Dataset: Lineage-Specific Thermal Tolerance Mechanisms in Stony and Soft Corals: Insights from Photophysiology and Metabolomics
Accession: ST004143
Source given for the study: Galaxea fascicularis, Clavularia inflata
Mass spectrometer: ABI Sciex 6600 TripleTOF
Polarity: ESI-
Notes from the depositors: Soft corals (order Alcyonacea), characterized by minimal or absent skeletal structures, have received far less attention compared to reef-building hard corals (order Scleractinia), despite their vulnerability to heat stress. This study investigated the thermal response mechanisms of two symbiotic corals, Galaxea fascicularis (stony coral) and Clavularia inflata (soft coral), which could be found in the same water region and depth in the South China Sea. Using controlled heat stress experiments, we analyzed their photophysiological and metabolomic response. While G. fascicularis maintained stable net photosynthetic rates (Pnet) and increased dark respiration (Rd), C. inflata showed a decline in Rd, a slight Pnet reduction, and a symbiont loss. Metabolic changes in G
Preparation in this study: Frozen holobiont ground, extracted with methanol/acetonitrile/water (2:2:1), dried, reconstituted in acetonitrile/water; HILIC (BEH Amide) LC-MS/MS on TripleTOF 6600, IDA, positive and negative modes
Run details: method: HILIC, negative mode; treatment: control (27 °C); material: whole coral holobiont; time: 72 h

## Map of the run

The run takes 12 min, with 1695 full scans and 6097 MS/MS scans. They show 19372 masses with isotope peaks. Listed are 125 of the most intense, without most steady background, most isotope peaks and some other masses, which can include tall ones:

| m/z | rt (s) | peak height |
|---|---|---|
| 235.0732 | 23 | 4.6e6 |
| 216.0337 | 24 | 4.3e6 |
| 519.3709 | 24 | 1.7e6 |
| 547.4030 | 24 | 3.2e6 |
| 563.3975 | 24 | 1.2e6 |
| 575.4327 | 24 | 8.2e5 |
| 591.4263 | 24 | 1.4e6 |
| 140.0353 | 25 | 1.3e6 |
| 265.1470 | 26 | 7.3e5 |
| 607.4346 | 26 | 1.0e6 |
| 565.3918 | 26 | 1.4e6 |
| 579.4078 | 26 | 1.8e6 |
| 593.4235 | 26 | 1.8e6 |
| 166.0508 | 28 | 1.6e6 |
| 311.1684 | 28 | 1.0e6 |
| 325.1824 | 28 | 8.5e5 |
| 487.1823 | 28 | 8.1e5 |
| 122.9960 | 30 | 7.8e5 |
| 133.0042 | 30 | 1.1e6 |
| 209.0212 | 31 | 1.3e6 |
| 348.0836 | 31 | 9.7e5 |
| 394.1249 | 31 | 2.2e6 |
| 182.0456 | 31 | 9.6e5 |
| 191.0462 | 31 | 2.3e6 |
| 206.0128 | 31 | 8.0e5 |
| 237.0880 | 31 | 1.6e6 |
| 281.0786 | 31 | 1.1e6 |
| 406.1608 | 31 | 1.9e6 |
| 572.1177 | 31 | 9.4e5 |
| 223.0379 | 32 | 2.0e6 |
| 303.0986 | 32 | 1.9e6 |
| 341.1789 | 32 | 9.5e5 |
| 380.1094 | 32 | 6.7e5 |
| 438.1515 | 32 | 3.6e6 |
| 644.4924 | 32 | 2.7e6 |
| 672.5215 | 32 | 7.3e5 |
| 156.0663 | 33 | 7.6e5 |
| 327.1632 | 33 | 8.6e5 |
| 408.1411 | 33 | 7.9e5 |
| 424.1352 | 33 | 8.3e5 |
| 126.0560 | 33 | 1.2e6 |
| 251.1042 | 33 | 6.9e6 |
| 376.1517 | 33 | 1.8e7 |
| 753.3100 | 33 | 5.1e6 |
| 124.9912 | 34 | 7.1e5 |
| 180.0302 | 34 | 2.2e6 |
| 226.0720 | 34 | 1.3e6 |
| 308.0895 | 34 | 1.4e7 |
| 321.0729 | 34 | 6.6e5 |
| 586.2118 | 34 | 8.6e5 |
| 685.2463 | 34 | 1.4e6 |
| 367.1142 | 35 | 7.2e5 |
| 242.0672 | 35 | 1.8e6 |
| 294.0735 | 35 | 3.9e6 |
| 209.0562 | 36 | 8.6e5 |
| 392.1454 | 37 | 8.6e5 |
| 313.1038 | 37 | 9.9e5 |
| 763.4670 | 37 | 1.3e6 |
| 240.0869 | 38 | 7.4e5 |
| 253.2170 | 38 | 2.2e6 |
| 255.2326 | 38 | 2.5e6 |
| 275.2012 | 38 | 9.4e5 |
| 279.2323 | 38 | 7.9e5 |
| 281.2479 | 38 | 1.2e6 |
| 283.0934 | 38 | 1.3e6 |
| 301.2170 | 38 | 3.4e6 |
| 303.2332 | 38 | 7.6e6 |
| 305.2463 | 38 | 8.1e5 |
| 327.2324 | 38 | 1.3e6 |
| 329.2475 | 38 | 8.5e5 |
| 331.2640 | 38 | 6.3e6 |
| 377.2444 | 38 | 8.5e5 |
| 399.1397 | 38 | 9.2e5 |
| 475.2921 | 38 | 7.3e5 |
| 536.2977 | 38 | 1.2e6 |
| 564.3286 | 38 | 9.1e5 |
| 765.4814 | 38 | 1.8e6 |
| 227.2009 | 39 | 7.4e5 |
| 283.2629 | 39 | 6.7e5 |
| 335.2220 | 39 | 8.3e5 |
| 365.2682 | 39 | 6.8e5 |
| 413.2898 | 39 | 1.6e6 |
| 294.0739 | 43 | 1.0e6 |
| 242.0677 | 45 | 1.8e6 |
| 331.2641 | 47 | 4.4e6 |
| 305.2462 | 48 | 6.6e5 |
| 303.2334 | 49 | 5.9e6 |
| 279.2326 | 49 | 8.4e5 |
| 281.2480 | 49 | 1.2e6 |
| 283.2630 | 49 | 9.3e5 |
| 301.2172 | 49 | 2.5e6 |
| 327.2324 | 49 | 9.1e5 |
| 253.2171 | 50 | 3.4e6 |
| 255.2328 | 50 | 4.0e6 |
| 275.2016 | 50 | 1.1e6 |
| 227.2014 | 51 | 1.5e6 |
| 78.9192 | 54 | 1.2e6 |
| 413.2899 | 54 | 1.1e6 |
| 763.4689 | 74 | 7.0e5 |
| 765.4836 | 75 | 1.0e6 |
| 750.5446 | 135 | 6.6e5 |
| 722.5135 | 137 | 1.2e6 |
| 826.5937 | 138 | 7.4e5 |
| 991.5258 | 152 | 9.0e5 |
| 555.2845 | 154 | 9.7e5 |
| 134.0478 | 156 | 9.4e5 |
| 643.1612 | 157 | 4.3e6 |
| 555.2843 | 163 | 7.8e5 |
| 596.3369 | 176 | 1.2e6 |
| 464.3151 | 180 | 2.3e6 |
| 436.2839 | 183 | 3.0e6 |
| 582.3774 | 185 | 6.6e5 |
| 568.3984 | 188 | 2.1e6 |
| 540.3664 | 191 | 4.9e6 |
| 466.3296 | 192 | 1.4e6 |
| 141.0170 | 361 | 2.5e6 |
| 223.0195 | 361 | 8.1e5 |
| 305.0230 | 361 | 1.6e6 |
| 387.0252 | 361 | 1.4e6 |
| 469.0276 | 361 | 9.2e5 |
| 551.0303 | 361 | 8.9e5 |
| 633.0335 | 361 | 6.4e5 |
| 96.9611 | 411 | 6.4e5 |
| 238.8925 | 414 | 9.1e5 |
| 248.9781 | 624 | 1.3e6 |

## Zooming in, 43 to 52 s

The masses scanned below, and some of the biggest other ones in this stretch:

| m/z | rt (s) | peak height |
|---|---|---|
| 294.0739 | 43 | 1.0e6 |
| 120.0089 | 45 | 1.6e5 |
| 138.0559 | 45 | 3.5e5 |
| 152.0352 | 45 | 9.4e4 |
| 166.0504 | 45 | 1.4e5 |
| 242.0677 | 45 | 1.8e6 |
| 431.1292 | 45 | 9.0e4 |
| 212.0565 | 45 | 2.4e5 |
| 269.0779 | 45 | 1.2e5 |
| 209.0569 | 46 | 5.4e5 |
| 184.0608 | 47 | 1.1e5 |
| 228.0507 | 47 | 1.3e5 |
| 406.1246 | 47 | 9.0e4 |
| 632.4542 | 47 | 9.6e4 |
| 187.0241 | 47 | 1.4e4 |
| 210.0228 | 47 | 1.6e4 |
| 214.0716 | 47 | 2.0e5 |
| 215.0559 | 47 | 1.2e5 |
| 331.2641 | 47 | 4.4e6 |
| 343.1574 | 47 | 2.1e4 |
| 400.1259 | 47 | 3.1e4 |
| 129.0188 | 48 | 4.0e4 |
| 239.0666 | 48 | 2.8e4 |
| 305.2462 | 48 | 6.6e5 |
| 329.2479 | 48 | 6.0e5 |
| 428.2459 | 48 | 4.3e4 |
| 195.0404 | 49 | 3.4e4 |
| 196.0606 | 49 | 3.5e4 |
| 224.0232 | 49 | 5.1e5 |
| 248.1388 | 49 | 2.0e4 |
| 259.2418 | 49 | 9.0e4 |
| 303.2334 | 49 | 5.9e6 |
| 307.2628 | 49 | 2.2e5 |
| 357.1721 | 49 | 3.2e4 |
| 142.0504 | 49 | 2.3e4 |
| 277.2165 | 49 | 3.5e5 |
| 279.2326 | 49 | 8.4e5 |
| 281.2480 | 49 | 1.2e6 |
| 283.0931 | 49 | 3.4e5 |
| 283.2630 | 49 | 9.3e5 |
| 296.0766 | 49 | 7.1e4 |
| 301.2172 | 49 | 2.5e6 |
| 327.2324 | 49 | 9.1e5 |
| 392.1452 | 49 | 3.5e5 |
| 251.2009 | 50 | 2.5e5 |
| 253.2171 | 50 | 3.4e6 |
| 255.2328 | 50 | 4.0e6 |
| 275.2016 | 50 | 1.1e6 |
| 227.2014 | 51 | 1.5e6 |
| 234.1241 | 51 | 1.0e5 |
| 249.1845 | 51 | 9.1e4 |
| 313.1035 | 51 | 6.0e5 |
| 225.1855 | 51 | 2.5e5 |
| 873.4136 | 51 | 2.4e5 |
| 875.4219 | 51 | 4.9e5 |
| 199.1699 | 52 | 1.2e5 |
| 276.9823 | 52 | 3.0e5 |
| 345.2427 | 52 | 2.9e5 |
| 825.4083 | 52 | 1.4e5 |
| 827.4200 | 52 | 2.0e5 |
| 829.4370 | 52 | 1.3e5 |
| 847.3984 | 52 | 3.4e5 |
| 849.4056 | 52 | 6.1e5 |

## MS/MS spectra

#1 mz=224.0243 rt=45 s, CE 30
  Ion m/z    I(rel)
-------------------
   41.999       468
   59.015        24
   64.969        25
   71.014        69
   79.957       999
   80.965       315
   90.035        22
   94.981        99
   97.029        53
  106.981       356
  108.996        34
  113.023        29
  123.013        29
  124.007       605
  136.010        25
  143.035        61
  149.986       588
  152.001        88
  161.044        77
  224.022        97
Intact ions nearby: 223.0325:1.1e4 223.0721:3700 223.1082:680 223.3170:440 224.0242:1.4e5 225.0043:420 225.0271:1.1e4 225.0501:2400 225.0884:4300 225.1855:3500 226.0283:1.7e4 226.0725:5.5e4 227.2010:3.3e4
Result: Ion formula C6H10NO6S-; adduct and structure open. A better scan would help confirm this. (p = 0.93).
Peak formulas, by exact mass:
  m/z 224.022 C6H10NO6S- (precursor)
  m/z 161.044 C6H9O5- loss of HNOS
  m/z 152.001 C3H6NO4S- loss of C3H4O2
  m/z 149.986 C3H4NO4S- loss of C3H6O2
  m/z 143.035 C6H7O4- loss of H3NO2S
  m/z 124.007 C2H6NO3S-
  m/z 106.981 C2H3O3S-
  m/z 97.029 C5H5O2-
  m/z 94.981 CH3O3S-
  m/z 80.965 HO3S-
  m/z 71.014 C3H3O2-
  m/z 41.999 CNO-

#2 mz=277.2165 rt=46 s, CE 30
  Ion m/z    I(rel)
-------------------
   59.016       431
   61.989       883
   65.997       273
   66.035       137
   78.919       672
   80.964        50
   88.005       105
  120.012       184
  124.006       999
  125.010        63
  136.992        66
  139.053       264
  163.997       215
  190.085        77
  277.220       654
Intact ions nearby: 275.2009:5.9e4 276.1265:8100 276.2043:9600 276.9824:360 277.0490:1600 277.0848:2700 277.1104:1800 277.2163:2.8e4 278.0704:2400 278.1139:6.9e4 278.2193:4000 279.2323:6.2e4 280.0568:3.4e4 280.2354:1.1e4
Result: Ion formula C18H29O2-; adduct and structure open. A better scan would help confirm this. Much of the strong signal is not assigned to this ion.

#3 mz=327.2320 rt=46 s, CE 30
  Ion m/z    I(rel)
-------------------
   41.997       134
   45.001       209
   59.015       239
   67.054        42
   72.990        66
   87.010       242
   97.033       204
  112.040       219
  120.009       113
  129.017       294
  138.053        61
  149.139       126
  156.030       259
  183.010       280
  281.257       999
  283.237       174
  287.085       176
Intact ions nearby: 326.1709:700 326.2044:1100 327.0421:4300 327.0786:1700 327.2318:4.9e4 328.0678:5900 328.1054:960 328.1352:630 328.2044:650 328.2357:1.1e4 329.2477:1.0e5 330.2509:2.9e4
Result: Ion formula probably C22H31O2-. A better scan would help confirm this.

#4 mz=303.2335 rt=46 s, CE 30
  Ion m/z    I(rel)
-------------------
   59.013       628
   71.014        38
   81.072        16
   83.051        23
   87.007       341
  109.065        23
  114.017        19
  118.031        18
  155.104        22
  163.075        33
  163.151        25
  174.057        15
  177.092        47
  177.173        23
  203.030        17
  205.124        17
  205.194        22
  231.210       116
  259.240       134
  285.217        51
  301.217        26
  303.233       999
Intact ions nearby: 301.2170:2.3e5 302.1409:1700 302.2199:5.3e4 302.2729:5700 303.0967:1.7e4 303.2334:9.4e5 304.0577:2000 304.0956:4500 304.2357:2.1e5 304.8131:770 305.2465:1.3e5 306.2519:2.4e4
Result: Ion formula C20H31O2-; adduct and structure open. (p = 1.00). Class: Fatty Acyls. May be an in-source fragment.
Peak formulas, by exact mass:
  m/z 303.233 C20H31O2- (precursor)
  m/z 259.240 C19H31- loss of CO2
  m/z 231.210 C17H27- loss of C3H4O2
  m/z 177.092 C11H13O2-
  m/z 163.151 C12H19-
  m/z 163.075 C10H11O2-
  m/z 71.014 C3H3O2-
  m/z 59.013 C2H3O2-

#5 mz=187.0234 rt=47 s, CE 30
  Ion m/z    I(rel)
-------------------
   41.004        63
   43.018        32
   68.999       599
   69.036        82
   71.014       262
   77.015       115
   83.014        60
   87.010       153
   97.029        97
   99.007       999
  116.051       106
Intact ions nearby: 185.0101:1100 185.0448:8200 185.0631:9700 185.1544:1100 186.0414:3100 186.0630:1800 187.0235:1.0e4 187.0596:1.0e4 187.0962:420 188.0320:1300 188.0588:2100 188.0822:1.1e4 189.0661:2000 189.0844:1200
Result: Ion formula C7H7O6-; adduct and structure open. Much of the strong signal is not assigned to this ion. The spectrum may be mixed.

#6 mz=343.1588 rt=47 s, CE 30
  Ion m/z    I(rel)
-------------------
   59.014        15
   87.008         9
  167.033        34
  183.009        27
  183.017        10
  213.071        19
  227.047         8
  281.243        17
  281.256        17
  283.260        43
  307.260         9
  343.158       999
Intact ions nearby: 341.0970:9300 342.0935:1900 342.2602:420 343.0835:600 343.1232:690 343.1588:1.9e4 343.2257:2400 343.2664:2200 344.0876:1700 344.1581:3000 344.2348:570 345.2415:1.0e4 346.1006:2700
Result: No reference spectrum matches. No formula scored well. Fragments with one fitting formula: 87.008 C3H3O3-, 59.014 C2H3O2-.

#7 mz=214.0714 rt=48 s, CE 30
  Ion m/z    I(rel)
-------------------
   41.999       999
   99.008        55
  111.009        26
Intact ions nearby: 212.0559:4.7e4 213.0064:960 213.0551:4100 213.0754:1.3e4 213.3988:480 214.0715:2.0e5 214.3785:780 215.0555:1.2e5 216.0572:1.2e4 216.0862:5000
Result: Level 4: C9H12NO5-.
Peak formulas, by exact mass:
  m/z 99.008 C4H3O3-
  m/z 41.999 CNO-

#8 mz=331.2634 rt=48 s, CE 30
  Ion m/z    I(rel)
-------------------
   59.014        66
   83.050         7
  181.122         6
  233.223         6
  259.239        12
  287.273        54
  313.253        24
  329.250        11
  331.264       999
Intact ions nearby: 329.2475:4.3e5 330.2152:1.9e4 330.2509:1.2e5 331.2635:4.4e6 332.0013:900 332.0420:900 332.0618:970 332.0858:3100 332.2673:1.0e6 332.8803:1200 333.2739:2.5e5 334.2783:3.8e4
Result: Ion formula C22H35O2-; adduct and structure open. (p = 1.00).
Peak formulas, by exact mass:
  m/z 331.264 C22H35O2- (precursor)
  m/z 313.253 C22H33O- loss of H2O
  m/z 287.273 C21H35- loss of CO2
  m/z 181.122 C11H17O2-
  m/z 83.050 C5H7O-
  m/z 59.014 C2H3O2-

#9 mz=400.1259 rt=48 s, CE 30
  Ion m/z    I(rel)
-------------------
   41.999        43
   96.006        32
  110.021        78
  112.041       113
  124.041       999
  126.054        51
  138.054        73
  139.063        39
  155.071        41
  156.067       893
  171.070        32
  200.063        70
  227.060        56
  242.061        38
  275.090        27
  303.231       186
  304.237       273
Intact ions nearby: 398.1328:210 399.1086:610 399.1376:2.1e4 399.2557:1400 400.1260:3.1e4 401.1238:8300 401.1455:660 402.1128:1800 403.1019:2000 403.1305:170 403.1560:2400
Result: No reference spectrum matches. Ranked ion formulas (unconfirmed): C17H22NO10-, score 0.57. Top candidate: [M-H]- of C17H23NO10. Under C17H22NO10-: assigned product ions: 156.067 C7H10NO3-, 155.071 C8H11O3-, 126.054 C6H8NO2-, 124.041 C6H6NO2-, 112.041 C5H6NO2-, 41.999 CNO-.

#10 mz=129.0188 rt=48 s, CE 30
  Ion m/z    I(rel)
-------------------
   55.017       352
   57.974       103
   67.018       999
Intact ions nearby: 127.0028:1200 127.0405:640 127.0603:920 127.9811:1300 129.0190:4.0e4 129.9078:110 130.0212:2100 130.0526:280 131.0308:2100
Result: Likely formula C5H6O4 ([M-H]-, ion C5H5O4-). (p = 0.85).
Structure candidates for C5H6O4 [M-H]-, most likely first:
  4,5-Dioxopentanoic acid, O=CC(=O)CCC(=O)O, p=0.15
  2-hydroxy-3-(hydroxymethyl)-2H-furan-5-one, O=C1C=C(CO)C(O)O1, p=0.08
  4-hydroxy-5-hydroxymethylfuran-2(5H)-one, O=C1C=C(O)C(CO)O1, p=0.03
  O=C1OC(O)C=C1CO (in silico), p=0.03
  something else, p=0.71
Peak formulas, by exact mass:
  m/z 67.018 C4H3O- loss of CH2O3
  m/z 55.017 C3H3O- loss of C2H2O3

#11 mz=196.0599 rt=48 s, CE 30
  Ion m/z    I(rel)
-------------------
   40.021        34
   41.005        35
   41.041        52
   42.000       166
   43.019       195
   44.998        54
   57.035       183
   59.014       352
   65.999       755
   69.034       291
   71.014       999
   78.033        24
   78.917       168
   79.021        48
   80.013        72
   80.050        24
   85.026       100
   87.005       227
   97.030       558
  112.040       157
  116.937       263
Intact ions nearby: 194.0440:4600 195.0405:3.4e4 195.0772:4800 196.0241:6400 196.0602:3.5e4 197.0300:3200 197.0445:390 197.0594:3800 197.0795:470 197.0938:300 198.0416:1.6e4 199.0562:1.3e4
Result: Ion formula probably C9H10NO4-. This ion alone may not settle the call. (p = 0.58).
Peak formulas, by exact mass:
  m/z 112.040 C5H6NO2- loss of C4H4O2
  m/z 97.030 C5H5O2- loss of C4H5NO2
  m/z 80.013 C4H2NO-
  m/z 71.014 C3H3O2-
  m/z 69.034 C4H5O-
  m/z 65.999 C3NO-
  m/z 59.014 C2H3O2-
  m/z 57.035 C3H5O-
  m/z 44.998 CHO2-
  m/z 43.019 C2H3O-
  m/z 42.000 CNO-
  m/z 41.041 C3H5-

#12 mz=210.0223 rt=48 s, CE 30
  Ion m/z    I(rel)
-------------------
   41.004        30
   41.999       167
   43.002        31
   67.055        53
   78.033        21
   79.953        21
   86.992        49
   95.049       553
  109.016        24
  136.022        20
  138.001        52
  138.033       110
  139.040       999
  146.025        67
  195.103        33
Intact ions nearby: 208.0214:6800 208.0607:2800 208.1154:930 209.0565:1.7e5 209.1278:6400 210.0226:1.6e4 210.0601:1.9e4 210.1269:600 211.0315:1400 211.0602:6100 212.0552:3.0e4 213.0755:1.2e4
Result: Likely formula C9H9NO3S ([M-H]-, ion C9H8NO3S-). A better scan would help confirm this. (p = 0.72) The spectrum may be mixed.
Peak formulas, by exact mass:
  m/z 139.040 C7H7O3- loss of C2HNS
  m/z 138.001 C6H4NOS- loss of C3H4O2
  m/z 95.049 C6H7O-
  m/z 86.992 C3H3OS-
  m/z 41.999 CNO-

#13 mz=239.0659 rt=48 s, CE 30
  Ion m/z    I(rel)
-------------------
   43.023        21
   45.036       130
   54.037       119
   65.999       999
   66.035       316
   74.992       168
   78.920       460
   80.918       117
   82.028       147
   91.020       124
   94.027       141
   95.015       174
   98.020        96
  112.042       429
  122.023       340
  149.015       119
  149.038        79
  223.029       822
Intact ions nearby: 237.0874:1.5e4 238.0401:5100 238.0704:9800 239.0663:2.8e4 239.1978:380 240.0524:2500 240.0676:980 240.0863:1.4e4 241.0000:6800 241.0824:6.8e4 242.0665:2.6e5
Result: Ion formula probably C10H11N2O5-. This ion alone may not settle the call. (p = 0.84).
Peak formulas, by exact mass:
  m/z 122.023 C6H4NO2-
  m/z 112.042 C5H6NO2-
  m/z 95.015 C5H3O2-
  m/z 82.028 C4H4NO-
  m/z 66.035 C4H4N-
  m/z 65.999 C3NO-
  m/z 45.036 C2H5O-

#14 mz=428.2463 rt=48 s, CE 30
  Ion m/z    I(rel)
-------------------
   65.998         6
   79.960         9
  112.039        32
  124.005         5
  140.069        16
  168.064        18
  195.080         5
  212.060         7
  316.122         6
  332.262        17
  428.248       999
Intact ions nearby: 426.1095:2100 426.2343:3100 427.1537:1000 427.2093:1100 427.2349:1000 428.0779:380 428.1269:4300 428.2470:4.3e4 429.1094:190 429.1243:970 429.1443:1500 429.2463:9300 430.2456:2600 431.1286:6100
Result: Ion formula probably C20H39NNaO5S-. This ion alone may not settle the call. (p = 0.87).
Peak formulas, by exact mass:
  m/z 428.248 C20H39NNaO5S- (precursor)
  m/z 332.262 C18H38NO2S- loss of C2HNaO3
  m/z 316.122 C12H23NNaO5S-
  m/z 212.060 C6H14NO5S-
  m/z 168.064 C6H11NNaO3-
  m/z 140.069 C5H11NNaO2-
  m/z 65.998 C3NO-

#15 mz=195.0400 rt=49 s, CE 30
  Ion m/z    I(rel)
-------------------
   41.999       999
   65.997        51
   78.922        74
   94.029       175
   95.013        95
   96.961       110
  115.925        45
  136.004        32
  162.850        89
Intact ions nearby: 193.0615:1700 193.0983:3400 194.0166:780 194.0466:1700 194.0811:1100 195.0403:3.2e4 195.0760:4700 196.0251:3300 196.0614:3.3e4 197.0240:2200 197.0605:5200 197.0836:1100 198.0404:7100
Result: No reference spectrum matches. Ranked ion formulas (unconfirmed): C8H7N2O4-, score 0.87. Under C8H7N2O4-: assigned ions: 95.013 C5H3O2-, 94.029 C5H4NO-, 65.997 C3NO-, 41.999 CNO-.

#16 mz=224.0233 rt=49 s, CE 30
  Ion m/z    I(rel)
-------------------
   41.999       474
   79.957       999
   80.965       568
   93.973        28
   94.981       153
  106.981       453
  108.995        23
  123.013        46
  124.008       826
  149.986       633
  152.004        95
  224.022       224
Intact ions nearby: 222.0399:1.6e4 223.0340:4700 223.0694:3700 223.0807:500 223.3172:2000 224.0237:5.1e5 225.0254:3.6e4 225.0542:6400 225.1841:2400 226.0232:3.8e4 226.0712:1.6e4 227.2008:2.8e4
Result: Ion formula C6H10NO6S-; adduct and structure open. (p = 0.95). Class: Carboxylic acids and derivatives.
Peak formulas, by exact mass:
  m/z 224.022 C6H10NO6S- (precursor)
  m/z 152.004 C3H6NO4S- loss of C3H4O2
  m/z 149.986 C3H4NO4S- loss of C3H6O2
  m/z 124.008 C2H6NO3S-
  m/z 123.013 C3H7O3S-
  m/z 106.981 C2H3O3S-
  m/z 94.981 CH3O3S-
  m/z 80.965 HO3S-
  m/z 41.999 CNO-

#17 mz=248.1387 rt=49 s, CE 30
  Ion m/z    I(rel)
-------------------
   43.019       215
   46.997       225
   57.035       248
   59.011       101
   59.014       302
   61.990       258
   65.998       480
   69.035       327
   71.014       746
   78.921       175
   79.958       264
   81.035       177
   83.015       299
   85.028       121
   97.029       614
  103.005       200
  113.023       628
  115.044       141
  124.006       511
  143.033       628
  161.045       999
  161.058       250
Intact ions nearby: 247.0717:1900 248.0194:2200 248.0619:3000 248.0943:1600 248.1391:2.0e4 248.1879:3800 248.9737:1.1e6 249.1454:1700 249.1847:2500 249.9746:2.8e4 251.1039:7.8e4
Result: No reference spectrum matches. No formula scored well. Fragments with one fitting formula: 83.015 C4H3O2-, 71.014 C3H3O2-, 59.014 C2H3O2-, 57.035 C3H5O-, 43.019 C2H3O-.

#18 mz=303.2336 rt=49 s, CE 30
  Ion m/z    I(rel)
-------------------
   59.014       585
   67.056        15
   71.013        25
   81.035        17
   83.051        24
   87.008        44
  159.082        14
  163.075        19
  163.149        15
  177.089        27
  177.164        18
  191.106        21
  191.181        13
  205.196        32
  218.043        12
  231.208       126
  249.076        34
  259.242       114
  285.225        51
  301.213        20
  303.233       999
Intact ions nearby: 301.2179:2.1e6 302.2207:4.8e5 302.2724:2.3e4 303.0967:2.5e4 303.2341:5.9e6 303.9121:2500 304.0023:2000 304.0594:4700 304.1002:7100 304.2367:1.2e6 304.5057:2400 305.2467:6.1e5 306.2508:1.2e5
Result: Likely formula C20H32O2 ([M-H]-, ion C20H31O2-). (p = 0.97). Class: Fatty Acyls.
Peak formulas, by exact mass:
  m/z 303.233 C20H31O2- (precursor)
  m/z 285.225 C20H29O- loss of H2O
  m/z 259.242 C19H31- loss of CO2
  m/z 205.196 C15H25- loss of C5H6O2
  m/z 83.051 C5H7O-
  m/z 71.013 C3H3O2-
  m/z 59.014 C2H3O2-

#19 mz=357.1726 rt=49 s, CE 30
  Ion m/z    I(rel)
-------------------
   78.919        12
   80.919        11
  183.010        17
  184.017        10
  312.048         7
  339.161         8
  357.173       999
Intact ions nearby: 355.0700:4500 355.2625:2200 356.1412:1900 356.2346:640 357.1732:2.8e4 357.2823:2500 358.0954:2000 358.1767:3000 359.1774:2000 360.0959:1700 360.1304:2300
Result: Ion formula probably C19H22FN4O2-. A better scan would help confirm this. (p = 0.84).
Peak formulas, by exact mass:
  m/z 357.173 C19H22FN4O2- (precursor)
  m/z 339.161 C19H20FN4O- loss of H2O

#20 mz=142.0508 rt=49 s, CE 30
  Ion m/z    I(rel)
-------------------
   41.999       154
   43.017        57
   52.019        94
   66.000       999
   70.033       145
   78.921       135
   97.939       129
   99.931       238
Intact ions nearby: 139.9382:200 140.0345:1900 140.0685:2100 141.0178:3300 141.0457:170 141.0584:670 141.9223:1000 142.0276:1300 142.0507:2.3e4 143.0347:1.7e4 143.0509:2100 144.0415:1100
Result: Ion formula probably C6H8NO3-. This ion alone may not settle the call. (p = 0.72).
Peak formulas, by exact mass:
  m/z 66.000 C3NO- loss of C3H8O2
  m/z 52.019 C3H2N- loss of C3H6O3
  m/z 43.017 C2H3O- loss of C4H5NO2
  m/z 41.999 CNO-

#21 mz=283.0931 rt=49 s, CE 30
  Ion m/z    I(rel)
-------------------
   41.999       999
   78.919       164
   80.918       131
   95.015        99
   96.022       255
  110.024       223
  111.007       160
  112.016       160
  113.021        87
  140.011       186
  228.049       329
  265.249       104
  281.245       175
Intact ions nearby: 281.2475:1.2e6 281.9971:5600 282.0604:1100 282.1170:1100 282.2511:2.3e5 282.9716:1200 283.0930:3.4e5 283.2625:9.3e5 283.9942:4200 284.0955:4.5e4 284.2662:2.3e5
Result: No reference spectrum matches. Ranked ion formulas (unconfirmed): C12H15N2O6-, score 0.72. Top candidate: [M-H]- of C12H16N2O6. Under C12H15N2O6-: assigned ions: 228.049 C9H10NO6-, 111.007 C5H3O3-, 110.024 C5H4NO2-, 95.015 C5H3O2-, 41.999 CNO-. The spectrum may be mixed.

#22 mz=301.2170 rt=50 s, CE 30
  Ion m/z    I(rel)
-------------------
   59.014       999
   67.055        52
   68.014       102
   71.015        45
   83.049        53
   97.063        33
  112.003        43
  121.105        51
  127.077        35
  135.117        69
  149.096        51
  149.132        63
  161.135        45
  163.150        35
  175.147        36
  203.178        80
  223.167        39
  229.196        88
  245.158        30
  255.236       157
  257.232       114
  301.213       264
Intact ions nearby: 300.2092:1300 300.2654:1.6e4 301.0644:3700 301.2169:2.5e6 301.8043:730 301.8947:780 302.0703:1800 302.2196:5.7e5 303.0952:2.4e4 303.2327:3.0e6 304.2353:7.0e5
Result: A weak lead: FA 20:5, C20H30O2, [M-H]-. (p = 0.56).
Peak formulas, by exact mass:
  m/z 301.213 C20H29O2- (precursor)
  m/z 229.196 C17H25- loss of C3H4O2
  m/z 149.132 C11H17-
  m/z 149.096 C10H13O-
  m/z 135.117 C10H15-
  m/z 83.049 C5H7O-
  m/z 71.015 C3H3O2-
  m/z 67.055 C5H7-
  m/z 59.014 C2H3O2-

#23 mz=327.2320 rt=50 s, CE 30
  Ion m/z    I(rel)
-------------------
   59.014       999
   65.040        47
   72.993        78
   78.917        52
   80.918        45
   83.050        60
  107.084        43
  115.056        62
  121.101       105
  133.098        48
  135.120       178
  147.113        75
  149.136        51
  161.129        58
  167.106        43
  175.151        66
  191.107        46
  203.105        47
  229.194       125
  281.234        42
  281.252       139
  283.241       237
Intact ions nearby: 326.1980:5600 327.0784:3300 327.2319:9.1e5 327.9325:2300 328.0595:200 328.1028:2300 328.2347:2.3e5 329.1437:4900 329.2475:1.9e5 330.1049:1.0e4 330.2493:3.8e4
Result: A weak lead: FA 22:6, C22H32O2, [M-H]-. (p = 0.50).
Peak formulas, by exact mass:
  m/z 283.241 C21H31- loss of CO2
  m/z 229.194 C17H25- loss of C5H6O2
  m/z 203.105 C13H15O2-
  m/z 191.107 C12H15O2-
  m/z 175.151 C13H19-
  m/z 121.101 C9H13-
  m/z 115.056 C9H7-
  m/z 83.050 C5H7O-
  m/z 65.040 C5H5-
  m/z 59.014 C2H3O2-

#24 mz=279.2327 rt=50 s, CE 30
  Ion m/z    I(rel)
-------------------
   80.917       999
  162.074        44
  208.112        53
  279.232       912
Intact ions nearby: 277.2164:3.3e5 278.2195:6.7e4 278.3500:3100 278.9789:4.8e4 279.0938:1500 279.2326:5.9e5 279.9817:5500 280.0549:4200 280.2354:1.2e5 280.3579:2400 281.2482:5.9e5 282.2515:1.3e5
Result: Ion formula probably C18H31O2-. A better scan would help confirm this. Much of the strong signal is not assigned to this ion.

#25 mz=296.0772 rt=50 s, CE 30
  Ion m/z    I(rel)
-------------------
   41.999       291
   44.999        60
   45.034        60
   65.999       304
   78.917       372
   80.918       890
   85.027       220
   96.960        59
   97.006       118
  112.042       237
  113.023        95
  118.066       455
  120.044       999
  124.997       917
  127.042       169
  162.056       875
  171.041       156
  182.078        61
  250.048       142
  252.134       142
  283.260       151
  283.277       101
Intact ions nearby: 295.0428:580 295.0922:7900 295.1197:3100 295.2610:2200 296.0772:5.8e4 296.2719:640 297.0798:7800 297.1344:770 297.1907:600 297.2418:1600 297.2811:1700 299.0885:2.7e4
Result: Ion formula probably C12H12N3O6-. What was isolated is the M+2 isotope of that ion. (p = 0.71)

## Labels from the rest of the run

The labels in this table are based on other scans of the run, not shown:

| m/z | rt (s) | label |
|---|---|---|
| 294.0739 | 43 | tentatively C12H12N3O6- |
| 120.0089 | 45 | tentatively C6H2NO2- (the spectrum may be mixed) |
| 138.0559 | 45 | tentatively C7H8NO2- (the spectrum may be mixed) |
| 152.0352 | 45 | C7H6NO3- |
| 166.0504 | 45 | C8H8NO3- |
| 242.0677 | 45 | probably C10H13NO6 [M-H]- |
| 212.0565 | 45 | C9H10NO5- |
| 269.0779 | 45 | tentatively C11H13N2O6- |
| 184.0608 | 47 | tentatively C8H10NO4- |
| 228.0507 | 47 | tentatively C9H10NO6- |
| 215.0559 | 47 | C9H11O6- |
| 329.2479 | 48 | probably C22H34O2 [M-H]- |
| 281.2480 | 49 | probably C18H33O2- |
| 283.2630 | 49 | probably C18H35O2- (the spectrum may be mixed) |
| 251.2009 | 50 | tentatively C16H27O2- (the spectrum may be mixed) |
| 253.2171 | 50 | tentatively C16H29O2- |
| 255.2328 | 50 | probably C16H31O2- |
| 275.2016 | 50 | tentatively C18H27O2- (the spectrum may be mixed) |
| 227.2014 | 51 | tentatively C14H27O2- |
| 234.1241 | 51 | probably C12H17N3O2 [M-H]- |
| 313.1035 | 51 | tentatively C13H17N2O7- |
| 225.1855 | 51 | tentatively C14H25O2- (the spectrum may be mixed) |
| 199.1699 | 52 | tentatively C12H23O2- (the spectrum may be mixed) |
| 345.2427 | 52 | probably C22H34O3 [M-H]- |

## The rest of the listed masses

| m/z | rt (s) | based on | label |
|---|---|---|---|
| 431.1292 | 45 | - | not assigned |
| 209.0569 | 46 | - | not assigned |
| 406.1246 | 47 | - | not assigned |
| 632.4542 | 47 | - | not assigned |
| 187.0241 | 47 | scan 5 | probably C7H7O6- (the spectrum may be mixed) |
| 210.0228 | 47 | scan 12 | probably C9H9NO3S [M-H]- (the spectrum may be mixed) |
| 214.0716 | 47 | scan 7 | C9H12NO5- |
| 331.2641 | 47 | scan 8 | C22H35O2- |
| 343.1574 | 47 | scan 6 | not assigned |
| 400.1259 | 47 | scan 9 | not assigned |
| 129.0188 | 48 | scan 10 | probably C5H6O4 [M-H]- |
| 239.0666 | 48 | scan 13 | tentatively C10H11N2O5- |
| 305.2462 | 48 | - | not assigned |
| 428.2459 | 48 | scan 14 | tentatively C20H39NNaO5S- |
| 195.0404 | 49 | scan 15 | not assigned |
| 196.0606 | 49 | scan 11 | tentatively C9H10NO4- |
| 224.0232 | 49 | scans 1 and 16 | probably C6H10NO6S- |
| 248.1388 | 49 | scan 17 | not assigned |
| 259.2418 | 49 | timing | probably an in-source fragment of the molecule that gives 303.2334 (C20H32O2) |
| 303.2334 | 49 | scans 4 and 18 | probably C20H32O2 [M-H]- |
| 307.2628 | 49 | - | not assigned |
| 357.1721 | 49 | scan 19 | tentatively C19H22FN4O2- |
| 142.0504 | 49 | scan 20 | tentatively C6H8NO3- |
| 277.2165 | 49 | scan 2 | probably C18H29O2- (the spectrum may be mixed) |
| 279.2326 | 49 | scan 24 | tentatively C18H31O2- (the spectrum may be mixed) |
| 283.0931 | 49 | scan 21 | not assigned |
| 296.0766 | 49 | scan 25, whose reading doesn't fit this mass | not assigned |
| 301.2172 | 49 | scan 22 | tentatively FA 20:5, C20H30O2 [M-H]- |
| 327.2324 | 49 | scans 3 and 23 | tentatively FA 22:6, C22H32O2 [M-H]- |
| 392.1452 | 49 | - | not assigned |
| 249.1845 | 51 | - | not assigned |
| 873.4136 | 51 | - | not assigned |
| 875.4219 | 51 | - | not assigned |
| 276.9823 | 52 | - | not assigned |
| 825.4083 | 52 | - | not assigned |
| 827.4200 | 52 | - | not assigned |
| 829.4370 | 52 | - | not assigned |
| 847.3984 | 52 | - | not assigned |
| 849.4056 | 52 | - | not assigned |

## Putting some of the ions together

- At 49 s, 2 masses probably come from one molecule, C20H32O2: 303.2334 [M-H]- and 259.2418 fragment.